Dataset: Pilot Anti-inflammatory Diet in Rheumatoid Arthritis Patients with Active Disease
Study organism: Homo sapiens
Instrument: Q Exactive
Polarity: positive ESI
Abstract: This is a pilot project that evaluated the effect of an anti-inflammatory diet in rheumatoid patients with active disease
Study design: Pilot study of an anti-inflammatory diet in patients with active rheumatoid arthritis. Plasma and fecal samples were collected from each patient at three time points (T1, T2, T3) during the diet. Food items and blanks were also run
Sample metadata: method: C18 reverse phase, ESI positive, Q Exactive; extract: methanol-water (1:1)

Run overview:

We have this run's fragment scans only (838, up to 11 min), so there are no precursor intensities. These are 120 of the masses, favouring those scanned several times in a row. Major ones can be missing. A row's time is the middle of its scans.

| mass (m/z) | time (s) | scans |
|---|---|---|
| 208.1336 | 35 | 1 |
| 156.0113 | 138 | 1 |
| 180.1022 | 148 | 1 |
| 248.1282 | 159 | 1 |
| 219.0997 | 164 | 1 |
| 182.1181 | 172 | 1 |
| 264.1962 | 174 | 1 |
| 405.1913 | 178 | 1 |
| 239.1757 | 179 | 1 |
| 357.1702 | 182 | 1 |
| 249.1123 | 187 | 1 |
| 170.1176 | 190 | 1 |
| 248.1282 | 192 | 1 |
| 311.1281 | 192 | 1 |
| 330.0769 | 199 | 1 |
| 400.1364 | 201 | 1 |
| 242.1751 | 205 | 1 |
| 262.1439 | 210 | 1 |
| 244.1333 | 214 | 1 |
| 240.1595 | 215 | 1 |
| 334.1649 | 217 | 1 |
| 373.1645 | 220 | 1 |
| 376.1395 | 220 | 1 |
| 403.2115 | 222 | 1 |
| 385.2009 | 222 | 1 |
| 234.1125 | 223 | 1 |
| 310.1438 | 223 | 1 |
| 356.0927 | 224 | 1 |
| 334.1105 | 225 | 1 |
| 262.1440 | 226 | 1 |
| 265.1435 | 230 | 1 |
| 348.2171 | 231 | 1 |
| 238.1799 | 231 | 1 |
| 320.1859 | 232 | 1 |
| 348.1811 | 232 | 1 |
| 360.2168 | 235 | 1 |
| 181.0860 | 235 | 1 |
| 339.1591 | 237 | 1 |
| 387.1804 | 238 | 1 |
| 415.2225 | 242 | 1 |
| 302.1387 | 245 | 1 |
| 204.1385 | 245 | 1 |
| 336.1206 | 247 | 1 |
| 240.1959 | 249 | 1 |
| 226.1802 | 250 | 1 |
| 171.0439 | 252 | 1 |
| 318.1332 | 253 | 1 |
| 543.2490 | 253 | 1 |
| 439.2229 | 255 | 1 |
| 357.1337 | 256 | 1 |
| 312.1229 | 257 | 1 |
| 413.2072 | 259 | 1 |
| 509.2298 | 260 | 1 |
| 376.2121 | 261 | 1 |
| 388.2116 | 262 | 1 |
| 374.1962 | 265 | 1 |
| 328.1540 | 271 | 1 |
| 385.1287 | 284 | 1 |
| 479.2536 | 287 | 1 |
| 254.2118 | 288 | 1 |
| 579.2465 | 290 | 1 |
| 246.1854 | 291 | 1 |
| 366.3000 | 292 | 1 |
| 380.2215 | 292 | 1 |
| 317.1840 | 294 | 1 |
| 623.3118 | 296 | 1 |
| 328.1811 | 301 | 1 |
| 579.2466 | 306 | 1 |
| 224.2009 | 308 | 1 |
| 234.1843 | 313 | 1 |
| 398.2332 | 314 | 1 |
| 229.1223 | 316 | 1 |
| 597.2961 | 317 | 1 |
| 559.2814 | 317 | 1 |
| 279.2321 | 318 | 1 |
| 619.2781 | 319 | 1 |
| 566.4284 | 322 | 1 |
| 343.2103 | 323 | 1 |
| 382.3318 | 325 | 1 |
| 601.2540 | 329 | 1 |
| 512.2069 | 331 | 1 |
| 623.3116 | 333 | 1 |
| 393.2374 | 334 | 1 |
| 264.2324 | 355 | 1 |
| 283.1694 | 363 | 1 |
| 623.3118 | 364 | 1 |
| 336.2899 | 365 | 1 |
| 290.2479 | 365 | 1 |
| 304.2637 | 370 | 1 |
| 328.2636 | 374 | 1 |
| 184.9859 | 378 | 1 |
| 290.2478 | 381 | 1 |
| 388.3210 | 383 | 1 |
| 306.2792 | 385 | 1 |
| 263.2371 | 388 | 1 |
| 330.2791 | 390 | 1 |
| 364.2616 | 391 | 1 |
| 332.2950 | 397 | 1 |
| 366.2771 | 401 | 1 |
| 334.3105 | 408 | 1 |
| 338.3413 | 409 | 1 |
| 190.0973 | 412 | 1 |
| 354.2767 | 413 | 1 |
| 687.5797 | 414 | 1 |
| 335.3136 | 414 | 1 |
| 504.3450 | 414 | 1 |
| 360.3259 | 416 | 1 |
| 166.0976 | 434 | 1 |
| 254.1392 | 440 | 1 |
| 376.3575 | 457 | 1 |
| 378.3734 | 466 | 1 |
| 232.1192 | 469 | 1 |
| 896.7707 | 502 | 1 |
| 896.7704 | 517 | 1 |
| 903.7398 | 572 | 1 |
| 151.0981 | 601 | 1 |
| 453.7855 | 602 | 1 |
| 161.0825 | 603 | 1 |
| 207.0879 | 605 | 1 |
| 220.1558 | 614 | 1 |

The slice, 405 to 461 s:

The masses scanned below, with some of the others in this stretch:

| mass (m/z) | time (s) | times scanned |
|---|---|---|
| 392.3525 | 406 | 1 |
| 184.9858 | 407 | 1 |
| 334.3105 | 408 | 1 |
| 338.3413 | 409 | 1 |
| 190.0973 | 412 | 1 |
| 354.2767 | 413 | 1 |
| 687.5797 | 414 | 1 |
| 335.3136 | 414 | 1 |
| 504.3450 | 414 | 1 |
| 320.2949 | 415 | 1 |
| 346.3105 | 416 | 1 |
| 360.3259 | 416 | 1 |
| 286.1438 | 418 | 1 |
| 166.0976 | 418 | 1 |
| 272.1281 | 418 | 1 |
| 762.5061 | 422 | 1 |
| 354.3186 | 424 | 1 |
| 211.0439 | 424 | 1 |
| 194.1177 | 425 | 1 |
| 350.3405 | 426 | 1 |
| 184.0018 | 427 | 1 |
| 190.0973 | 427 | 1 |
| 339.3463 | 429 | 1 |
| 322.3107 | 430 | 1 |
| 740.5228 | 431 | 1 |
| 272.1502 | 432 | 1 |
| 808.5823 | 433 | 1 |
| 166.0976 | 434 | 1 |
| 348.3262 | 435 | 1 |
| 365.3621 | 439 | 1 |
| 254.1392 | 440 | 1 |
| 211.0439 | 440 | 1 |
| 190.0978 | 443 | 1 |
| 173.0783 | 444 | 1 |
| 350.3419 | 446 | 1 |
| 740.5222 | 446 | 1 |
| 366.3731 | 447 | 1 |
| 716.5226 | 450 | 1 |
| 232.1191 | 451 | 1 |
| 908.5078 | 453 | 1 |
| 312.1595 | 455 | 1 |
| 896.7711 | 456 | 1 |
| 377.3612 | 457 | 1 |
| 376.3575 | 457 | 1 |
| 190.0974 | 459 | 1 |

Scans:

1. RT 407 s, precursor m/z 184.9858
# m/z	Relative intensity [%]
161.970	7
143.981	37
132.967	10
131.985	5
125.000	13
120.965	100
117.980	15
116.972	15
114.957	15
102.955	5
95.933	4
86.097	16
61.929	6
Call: Reads as inorganic or metal-containing ion.

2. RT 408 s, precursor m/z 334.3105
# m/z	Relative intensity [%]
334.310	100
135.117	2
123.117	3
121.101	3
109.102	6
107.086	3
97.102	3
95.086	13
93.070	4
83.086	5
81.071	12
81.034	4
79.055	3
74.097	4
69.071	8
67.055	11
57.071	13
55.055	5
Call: Ion formula C22H40NO+; adduct and structure open.
Peak assignments: 55.055 = C4H7+; 57.071 = C4H9+; 67.055 = C5H7+; 69.071 = C5H9+; 74.097 = C4H12N+; 79.055 = C6H7+; 81.034 = C5H5O+; 81.071 = C6H9+; 83.086 = C6H11+; 93.070 = C7H9+; 95.086 = C7H11+; 97.102 = C7H13+; 107.086 = C8H11+; 109.102 = C8H13+; 121.101 = C9H13+; 123.117 = C9H15+; 135.117 = C10H15+; 334.310 = C22H40NO+ precursor

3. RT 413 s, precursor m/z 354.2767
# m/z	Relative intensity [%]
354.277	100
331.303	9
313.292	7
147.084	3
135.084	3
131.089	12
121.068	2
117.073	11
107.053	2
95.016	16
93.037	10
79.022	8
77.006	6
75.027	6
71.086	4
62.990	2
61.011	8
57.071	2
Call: Fragments with one fitting formula: 71.086 C5H11+.

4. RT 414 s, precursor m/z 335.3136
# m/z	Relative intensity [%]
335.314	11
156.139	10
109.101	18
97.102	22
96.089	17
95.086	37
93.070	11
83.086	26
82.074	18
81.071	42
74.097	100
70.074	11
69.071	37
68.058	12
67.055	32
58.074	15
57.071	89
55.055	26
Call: Ion formula C22H40NO+; adduct and structure open. The selected precursor is its M+1 isotope peak.

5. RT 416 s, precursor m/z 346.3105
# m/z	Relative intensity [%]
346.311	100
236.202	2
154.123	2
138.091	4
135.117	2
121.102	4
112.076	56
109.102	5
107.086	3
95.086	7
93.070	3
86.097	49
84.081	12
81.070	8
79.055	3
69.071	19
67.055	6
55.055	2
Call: Likely formula C23H39NO ([M+H]+, ion C23H40NO+). Likely class: Piperidines.
Peak assignments: 55.055 = C4H7+; 67.055 = C5H7+; 69.071 = C5H9+; 79.055 = C6H7+; 81.070 = C6H9+; 84.081 = C5H10N+; 86.097 = C5H12N+; 93.070 = C7H9+; 95.086 = C7H11+; 107.086 = C8H11+; 109.102 = C8H13+; 112.076 = C6H10NO+; 121.102 = C9H13+; 135.117 = C10H15+; 138.091 = C8H12NO+; 154.123 = C9H16NO+; 346.311 = C23H40NO+ precursor

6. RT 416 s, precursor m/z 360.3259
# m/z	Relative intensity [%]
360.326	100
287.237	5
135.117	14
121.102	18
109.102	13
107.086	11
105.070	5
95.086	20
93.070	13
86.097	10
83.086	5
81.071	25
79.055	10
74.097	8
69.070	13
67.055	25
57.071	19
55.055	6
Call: Likely formula C24H41NO ([M+H]+, ion C24H42NO+).
Peak assignments: 55.055 = C4H7+; 57.071 = C4H9+; 67.055 = C5H7+; 69.070 = C5H9+; 74.097 = C4H12N+; 79.055 = C6H7+; 81.071 = C6H9+; 83.086 = C6H11+; 86.097 = C5H12N+; 93.070 = C7H9+; 95.086 = C7H11+; 105.070 = C8H9+; 107.086 = C8H11+; 109.102 = C8H13+; 121.102 = C9H13+; 135.117 = C10H15+; 287.237 = C20H31O+; 360.326 = C24H42NO+ precursor

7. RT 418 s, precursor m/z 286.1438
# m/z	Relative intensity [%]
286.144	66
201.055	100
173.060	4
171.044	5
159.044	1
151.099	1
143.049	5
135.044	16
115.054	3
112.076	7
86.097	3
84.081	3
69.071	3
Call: C17H19NO3, seen as [M+H]+. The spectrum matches Piperine, O=C(C=CC=Cc1ccc2c(c1)OCO2)N1CCCCC1 (MSI level 2).
Peak assignments: 84.081 = C5H10N+ tetrahydropyridinium (piperidine type); 86.097 = C5H12N+; 112.076 = C6H10NO+; 115.054 = C9H7+; 135.044 = C8H7O2+; 143.049 = C10H7O+; 159.044 = C10H7O2+; 171.044 = C11H7O2+; 173.060 = C11H9O2+; 201.055 = C12H9O3+; 286.144 = C17H20NO3+ precursor

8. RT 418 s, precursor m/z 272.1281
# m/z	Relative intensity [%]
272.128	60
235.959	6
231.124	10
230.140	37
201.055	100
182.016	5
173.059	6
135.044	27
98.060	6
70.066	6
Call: Ion formula C16H18NO3+; adduct and structure open.
Peak assignments: 70.066 = C4H8N+; 98.060 = C5H8NO+; 135.044 = C8H7O2+; 173.059 = C11H9O2+; 201.055 = C12H9O3+; 272.128 = C16H18NO3+ precursor

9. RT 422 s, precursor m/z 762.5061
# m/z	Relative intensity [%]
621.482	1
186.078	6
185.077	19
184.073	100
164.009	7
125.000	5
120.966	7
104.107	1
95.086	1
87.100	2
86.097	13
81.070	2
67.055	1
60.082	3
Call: Ion formula probably C41H74NNaO8P+.
Peak assignments: 86.097 = C5H12N+; 164.009 = C2H8NNaO4P+

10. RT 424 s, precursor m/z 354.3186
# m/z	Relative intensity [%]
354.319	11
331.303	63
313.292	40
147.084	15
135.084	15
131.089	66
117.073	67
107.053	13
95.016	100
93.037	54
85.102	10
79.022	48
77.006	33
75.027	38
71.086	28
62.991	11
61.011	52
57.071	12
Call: Fragments with one fitting formula: 85.102 C6H13+, 71.086 C5H11+.

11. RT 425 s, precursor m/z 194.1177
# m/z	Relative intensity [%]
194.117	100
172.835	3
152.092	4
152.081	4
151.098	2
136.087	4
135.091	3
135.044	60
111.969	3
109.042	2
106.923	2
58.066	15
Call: Likely formula C11H15NO2 ([M+H]+, ion C11H16NO2+). A better scan would help confirm this.
Candidates for C11H15NO2 [M+H]+, with the chance of each: 1,3-Benzodioxolylbutanamine, CCC(N)Cc1ccc2c(c1)OCO2 (0.10); 3-[[ethyl(methyl)amino]methyl]benzoic acid, CCN(C)Cc1cccc(C(=O)O)c1 (0.03); CNC(C)Cc1cccc(C(=O)O)c1 (in silico) (0.03); other (0.84)
Peak assignments: 58.066 = C3H8N+; 135.044 = C8H7O2+; 194.117 = C11H16NO2+ precursor

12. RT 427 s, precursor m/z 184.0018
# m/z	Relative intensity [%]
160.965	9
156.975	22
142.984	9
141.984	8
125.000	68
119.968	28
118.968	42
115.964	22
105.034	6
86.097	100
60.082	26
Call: Reads as inorganic or metal-containing ion.

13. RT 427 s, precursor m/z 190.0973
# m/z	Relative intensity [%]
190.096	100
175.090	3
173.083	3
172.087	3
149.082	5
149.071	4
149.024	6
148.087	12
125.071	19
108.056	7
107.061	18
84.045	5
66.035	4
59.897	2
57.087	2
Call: Candidate ion formulas, none certain: C10H12N3O+ 0.88. If right, neutral C10H11N3O, [M+H]+. Under C10H12N3O+: assigned product ions: 172.087 C10H10N3+, 149.071 C8H9N2O+, 148.087 C8H10N3+, 125.071 C6H9N2O+, 108.056 C5H6N3+, 107.061 C6H7N2+, 84.045 C4H6NO+, 66.035 C4H4N+. Neutral losses: H2O to 172.087, C2H2O to 148.087.

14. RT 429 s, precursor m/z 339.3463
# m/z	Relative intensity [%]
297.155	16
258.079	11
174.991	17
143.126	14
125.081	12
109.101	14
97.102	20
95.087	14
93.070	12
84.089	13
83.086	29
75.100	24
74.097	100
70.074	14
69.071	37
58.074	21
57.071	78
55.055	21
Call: Fragments with one fitting formula: 109.101 C8H13+, 97.102 C7H13+, 93.070 C7H9+, 83.086 C6H11+, 69.071 C5H9+.

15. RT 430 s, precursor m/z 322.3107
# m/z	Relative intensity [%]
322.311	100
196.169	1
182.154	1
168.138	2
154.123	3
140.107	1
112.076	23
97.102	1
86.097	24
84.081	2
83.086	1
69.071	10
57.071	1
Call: Tentatively the lipid FA 16:1 amide of piperidine (C21H39NO, [M+H]+).
Peak assignments: 69.071 = C5H9+; 83.086 = C6H11+; 84.081 = C5H10N+; 86.097 = C5H12N+; 112.076 = C6H10NO+; 154.123 = C9H16NO+; 168.138 = C10H18NO+; 182.154 = C11H20NO+; 322.311 = C21H40NO+ precursor

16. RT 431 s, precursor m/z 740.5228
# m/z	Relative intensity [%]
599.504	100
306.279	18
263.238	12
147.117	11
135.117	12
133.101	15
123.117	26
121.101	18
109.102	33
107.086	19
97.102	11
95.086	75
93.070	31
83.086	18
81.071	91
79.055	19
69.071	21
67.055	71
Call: Lipid: PE 36:4 (C41H74NO8P, [M+H]+).
Peak assignments: 67.055 = C5H7+; 69.071 = C5H9+; 79.055 = C6H7+; 81.071 = C6H9+; 83.086 = C6H11+; 93.070 = C7H9+; 95.086 = C7H11+; 97.102 = C7H13+; 107.086 = C8H11+; 109.102 = C8H13+; 121.101 = C9H13+; 123.117 = C9H15+; 133.101 = C10H13+; 135.117 = C10H15+; 147.117 = C11H15+; 263.238 = C18H31O+; 306.279 = C20H36NO+; 599.504 = C39H67O4+

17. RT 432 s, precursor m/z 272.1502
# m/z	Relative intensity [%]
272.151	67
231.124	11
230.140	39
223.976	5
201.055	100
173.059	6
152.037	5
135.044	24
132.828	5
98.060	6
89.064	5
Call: Neutral losses: C2H2O to 230.140. Fragments with one fitting formula: 98.060 C5H8NO+.

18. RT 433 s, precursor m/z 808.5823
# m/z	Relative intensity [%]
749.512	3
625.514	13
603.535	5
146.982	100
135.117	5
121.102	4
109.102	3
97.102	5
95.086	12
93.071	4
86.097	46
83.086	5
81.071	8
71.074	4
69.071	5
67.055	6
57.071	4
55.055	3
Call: Likely formula C44H84NO8P ([M+Na]+, ion C44H84NNaO8P+). Likely class: Glycerophospholipids.
Peak assignments: 67.055 = C5H7+; 69.071 = C5H9+; 81.071 = C6H9+; 83.086 = C6H11+; 86.097 = C5H12N+; 95.086 = C7H11+; 97.102 = C7H13+; 135.117 = C10H15+; 146.982 = C2H5NaO4P+

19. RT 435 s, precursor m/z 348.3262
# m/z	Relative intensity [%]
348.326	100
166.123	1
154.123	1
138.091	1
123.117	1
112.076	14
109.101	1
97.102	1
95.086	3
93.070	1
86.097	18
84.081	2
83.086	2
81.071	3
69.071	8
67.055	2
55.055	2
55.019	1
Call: Ion formula C23H42NO+; adduct and structure open.
Peak assignments: 55.055 = C4H7+; 67.055 = C5H7+; 69.071 = C5H9+; 81.071 = C6H9+; 83.086 = C6H11+; 84.081 = C5H10N+; 86.097 = C5H12N+; 95.086 = C7H11+; 97.102 = C7H13+; 109.101 = C8H13+; 112.076 = C6H10NO+; 138.091 = C8H12NO+; 348.326 = C23H42NO+ precursor

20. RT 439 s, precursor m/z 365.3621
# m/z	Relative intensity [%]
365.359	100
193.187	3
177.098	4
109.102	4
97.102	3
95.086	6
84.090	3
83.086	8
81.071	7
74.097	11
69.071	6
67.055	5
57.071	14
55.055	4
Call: Fragments with one fitting formula: 109.102 C8H13+, 95.086 C7H11+, 83.086 C6H11+, 81.071 C6H9+, 74.097 C4H12N+.

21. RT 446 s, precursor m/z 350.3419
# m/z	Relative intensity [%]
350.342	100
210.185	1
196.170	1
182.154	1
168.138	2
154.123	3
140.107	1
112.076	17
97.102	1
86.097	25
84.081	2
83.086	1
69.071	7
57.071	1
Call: Tentatively the lipid FA 18:1 amide of piperidine (C23H43NO, [M+H]+).
Peak assignments: 69.071 = C5H9+; 84.081 = C5H10N+; 86.097 = C5H12N+; 112.076 = C6H10NO+; 154.123 = C9H16NO+; 168.138 = C10H18NO+; 182.154 = C11H20NO+; 196.170 = C12H22NO+; 350.342 = C23H44NO+ precursor

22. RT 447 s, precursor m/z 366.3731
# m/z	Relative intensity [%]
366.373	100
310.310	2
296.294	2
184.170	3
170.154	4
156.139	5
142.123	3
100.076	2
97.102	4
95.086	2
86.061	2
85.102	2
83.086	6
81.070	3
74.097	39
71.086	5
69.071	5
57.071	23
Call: Likely formula C24H47NO ([M+H]+, ion C24H48NO+).
Candidates for C24H47NO [M+H]+, with the chance of each: CCCCCCCCC=CCCCCCCCCCC(=O)NCCCC (in silico) (0.12); other (0.88)
Peak assignments: 57.071 = C4H9+; 69.071 = C5H9+; 71.086 = C5H11+; 74.097 = C4H12N+; 81.070 = C6H9+; 83.086 = C6H11+; 85.102 = C6H13+; 86.061 = C4H8NO+; 95.086 = C7H11+; 97.102 = C7H13+; 100.076 = C5H10NO+; 142.123 = C8H16NO+; 156.139 = C9H18NO+; 170.154 = C10H20NO+; 184.170 = C11H22NO+; 366.373 = C24H48NO+ precursor

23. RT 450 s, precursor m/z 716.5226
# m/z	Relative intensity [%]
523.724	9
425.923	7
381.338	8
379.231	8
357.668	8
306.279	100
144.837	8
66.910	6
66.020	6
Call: Ion formula probably C39H75NO8P+.
Candidates for C39H74NO8P [M+H]+, with the chance of each: LNAPE 16:0/N-18:2, CCCCCC=CCC=CCCCCCCCC(=O)NCCOP(=O)(O)OCC(O)COC(=O)CCCCCCCCCCCCCCC (0.17); CCCCCC=CCC=CCCCCCCCC(=O)NCCOP(=O)(O)OCC(COCCCCCCCCCCCCCC)OC(C)=O (0.10); CCCCCC=CCC=CCCCCCCCC(=O)NCCOP(=O)(O)OCC(COCCCCCCCCCCC(C)C)OC(=O)CC (0.08); other (0.65)
Peak assignments: 306.279 = C20H36NO+; 381.338 = C24H45O3+

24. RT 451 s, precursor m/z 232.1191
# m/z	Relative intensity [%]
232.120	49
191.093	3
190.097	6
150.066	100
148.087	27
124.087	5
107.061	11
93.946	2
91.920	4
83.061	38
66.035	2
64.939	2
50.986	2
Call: Likely formula C11H13N5O ([M+H]+, ion C11H14N5O+).
Peak assignments: 83.061 = C4H7N2+; 107.061 = C6H7N2+; 124.087 = C6H10N3+; 148.087 = C8H10N3+; 150.066 = C7H8N3O+; 190.097 = C10H12N3O+; 232.120 = C11H14N5O+ precursor

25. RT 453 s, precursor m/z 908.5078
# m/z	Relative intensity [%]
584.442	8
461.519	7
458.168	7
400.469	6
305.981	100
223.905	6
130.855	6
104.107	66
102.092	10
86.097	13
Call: Fragments with one fitting formula: 104.107 C5H14NO+, 102.092 C5H12NO+, 86.097 C5H12N+. Commonly read as 104.107 (choline), though other structures fit.

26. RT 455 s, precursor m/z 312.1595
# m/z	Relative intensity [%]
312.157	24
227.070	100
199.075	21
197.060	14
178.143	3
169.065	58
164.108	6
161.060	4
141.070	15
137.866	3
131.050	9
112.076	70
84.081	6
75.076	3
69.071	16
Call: [M+H]+ of C19H21NO3, probably Piperettine, O=C(C=CC=CC=Cc1ccc2c(c1)OCO2)N1CCCCC1.
Candidates for C19H21NO3 [M+H]+, with the chance of each: Piperettine, O=C(C=CC=CC=Cc1ccc2c(c1)OCO2)N1CCCCC1 (0.71); other (0.29)
Peak assignments: 69.071 = C5H9+; 84.081 = C5H10N+ tetrahydropyridinium (piperidine type); 112.076 = C6H10NO+; 131.050 = C9H7O+; 141.070 = C11H9+; 161.060 = C10H9O2+; 164.108 = C10H14NO+; 169.065 = C12H9O+; 197.060 = C13H9O2+; 199.075 = C13H11O2+; 227.070 = C14H11O3+; 312.157 = C19H22NO3+ precursor

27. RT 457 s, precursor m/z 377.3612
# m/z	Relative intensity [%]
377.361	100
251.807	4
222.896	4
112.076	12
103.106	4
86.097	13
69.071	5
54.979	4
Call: Tentatively the lipid FA 20:2 amide of piperidine (C25H45NO, [M+H]+). The selected precursor is its M+1 isotope peak.

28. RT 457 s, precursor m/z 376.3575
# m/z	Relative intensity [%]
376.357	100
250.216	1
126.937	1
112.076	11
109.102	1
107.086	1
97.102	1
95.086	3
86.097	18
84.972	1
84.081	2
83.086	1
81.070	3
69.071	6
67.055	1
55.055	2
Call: Tentatively the lipid FA 20:2 amide of piperidine (C25H45NO, [M+H]+).
Peak assignments: 55.055 = C4H7+; 67.055 = C5H7+; 69.071 = C5H9+; 81.070 = C6H9+; 83.086 = C6H11+; 84.081 = C5H10N+; 86.097 = C5H12N+; 95.086 = C7H11+; 97.102 = C7H13+; 109.102 = C8H13+; 112.076 = C6H10NO+; 376.357 = C25H46NO+ precursor

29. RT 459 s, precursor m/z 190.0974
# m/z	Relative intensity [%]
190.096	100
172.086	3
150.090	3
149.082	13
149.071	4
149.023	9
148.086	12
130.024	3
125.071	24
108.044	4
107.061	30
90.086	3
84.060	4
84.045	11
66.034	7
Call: Neutral losses: H2O to 172.086, C2H2O to 148.086. Fragments with one fitting formula: 108.044 C6H6NO+, 107.061 C6H7N2+, 84.045 C4H6NO+, 66.034 C4H4N+. Commonly read as 84.045 (glutamate or glutamine fragment), though other structures fit.

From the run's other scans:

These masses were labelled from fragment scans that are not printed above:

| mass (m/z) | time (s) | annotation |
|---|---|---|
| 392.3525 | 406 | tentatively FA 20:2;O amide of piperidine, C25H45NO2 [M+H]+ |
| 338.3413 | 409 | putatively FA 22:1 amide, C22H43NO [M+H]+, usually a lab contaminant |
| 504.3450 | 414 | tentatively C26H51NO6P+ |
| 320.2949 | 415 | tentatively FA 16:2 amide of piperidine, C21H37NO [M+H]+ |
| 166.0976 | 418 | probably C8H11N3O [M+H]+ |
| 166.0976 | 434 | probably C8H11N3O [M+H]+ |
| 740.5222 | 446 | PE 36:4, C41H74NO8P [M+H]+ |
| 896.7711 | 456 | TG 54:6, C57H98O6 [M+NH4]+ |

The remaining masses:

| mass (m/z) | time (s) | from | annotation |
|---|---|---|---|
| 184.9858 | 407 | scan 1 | probably an inorganic or metal-containing ion |
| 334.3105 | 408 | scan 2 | C22H40NO+ |
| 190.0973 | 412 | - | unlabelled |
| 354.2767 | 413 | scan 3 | unlabelled |
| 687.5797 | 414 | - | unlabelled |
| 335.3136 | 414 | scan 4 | perhaps an isotope peak of C22H40NO+ |
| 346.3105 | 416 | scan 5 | probably C23H39NO [M+H]+ |
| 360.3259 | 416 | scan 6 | probably C24H41NO [M+H]+ |
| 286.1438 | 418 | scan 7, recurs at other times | putatively Piperine, C17H19NO3 [M+H]+ (perhaps background, or a peak's tail) |
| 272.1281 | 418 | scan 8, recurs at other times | C16H18NO3+ (perhaps background, or a peak's tail) |
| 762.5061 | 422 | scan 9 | tentatively C41H74NNaO8P+ |
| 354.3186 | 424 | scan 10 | unlabelled |
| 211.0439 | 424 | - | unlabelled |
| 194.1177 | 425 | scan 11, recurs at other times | probably C11H15NO2 [M+H]+ (perhaps background, or a peak's tail) |
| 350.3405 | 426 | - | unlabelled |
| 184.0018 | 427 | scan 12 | probably an inorganic or metal-containing ion |
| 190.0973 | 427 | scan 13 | unlabelled |
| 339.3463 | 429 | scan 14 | unlabelled |
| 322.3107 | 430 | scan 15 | tentatively FA 16:1 amide of piperidine, C21H39NO [M+H]+ |
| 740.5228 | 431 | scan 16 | PE 36:4, C41H74NO8P [M+H]+ |
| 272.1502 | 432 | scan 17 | unlabelled |
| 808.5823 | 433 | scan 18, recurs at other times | probably C44H84NO8P [M+Na]+ (perhaps background, or a peak's tail) |
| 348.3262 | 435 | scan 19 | C23H42NO+ |
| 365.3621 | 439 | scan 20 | unlabelled |
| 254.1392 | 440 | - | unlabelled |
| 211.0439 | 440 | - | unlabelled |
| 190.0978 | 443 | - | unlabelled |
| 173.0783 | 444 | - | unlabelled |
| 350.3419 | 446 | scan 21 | tentatively FA 18:1 amide of piperidine, C23H43NO [M+H]+ |
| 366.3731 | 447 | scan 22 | probably C24H47NO [M+H]+ |
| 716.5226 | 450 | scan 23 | tentatively C39H75NO8P+ |
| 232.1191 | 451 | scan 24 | probably C11H13N5O [M+H]+ |
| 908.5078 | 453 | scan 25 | unlabelled |
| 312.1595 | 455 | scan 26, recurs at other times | likely Piperettine, C19H21NO3 [M+H]+ (perhaps background, or a peak's tail) |
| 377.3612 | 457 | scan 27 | perhaps an isotope peak of C25H46NO+ |
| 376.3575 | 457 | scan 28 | tentatively FA 20:2 amide of piperidine, C25H45NO [M+H]+ |
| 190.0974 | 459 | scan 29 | unlabelled |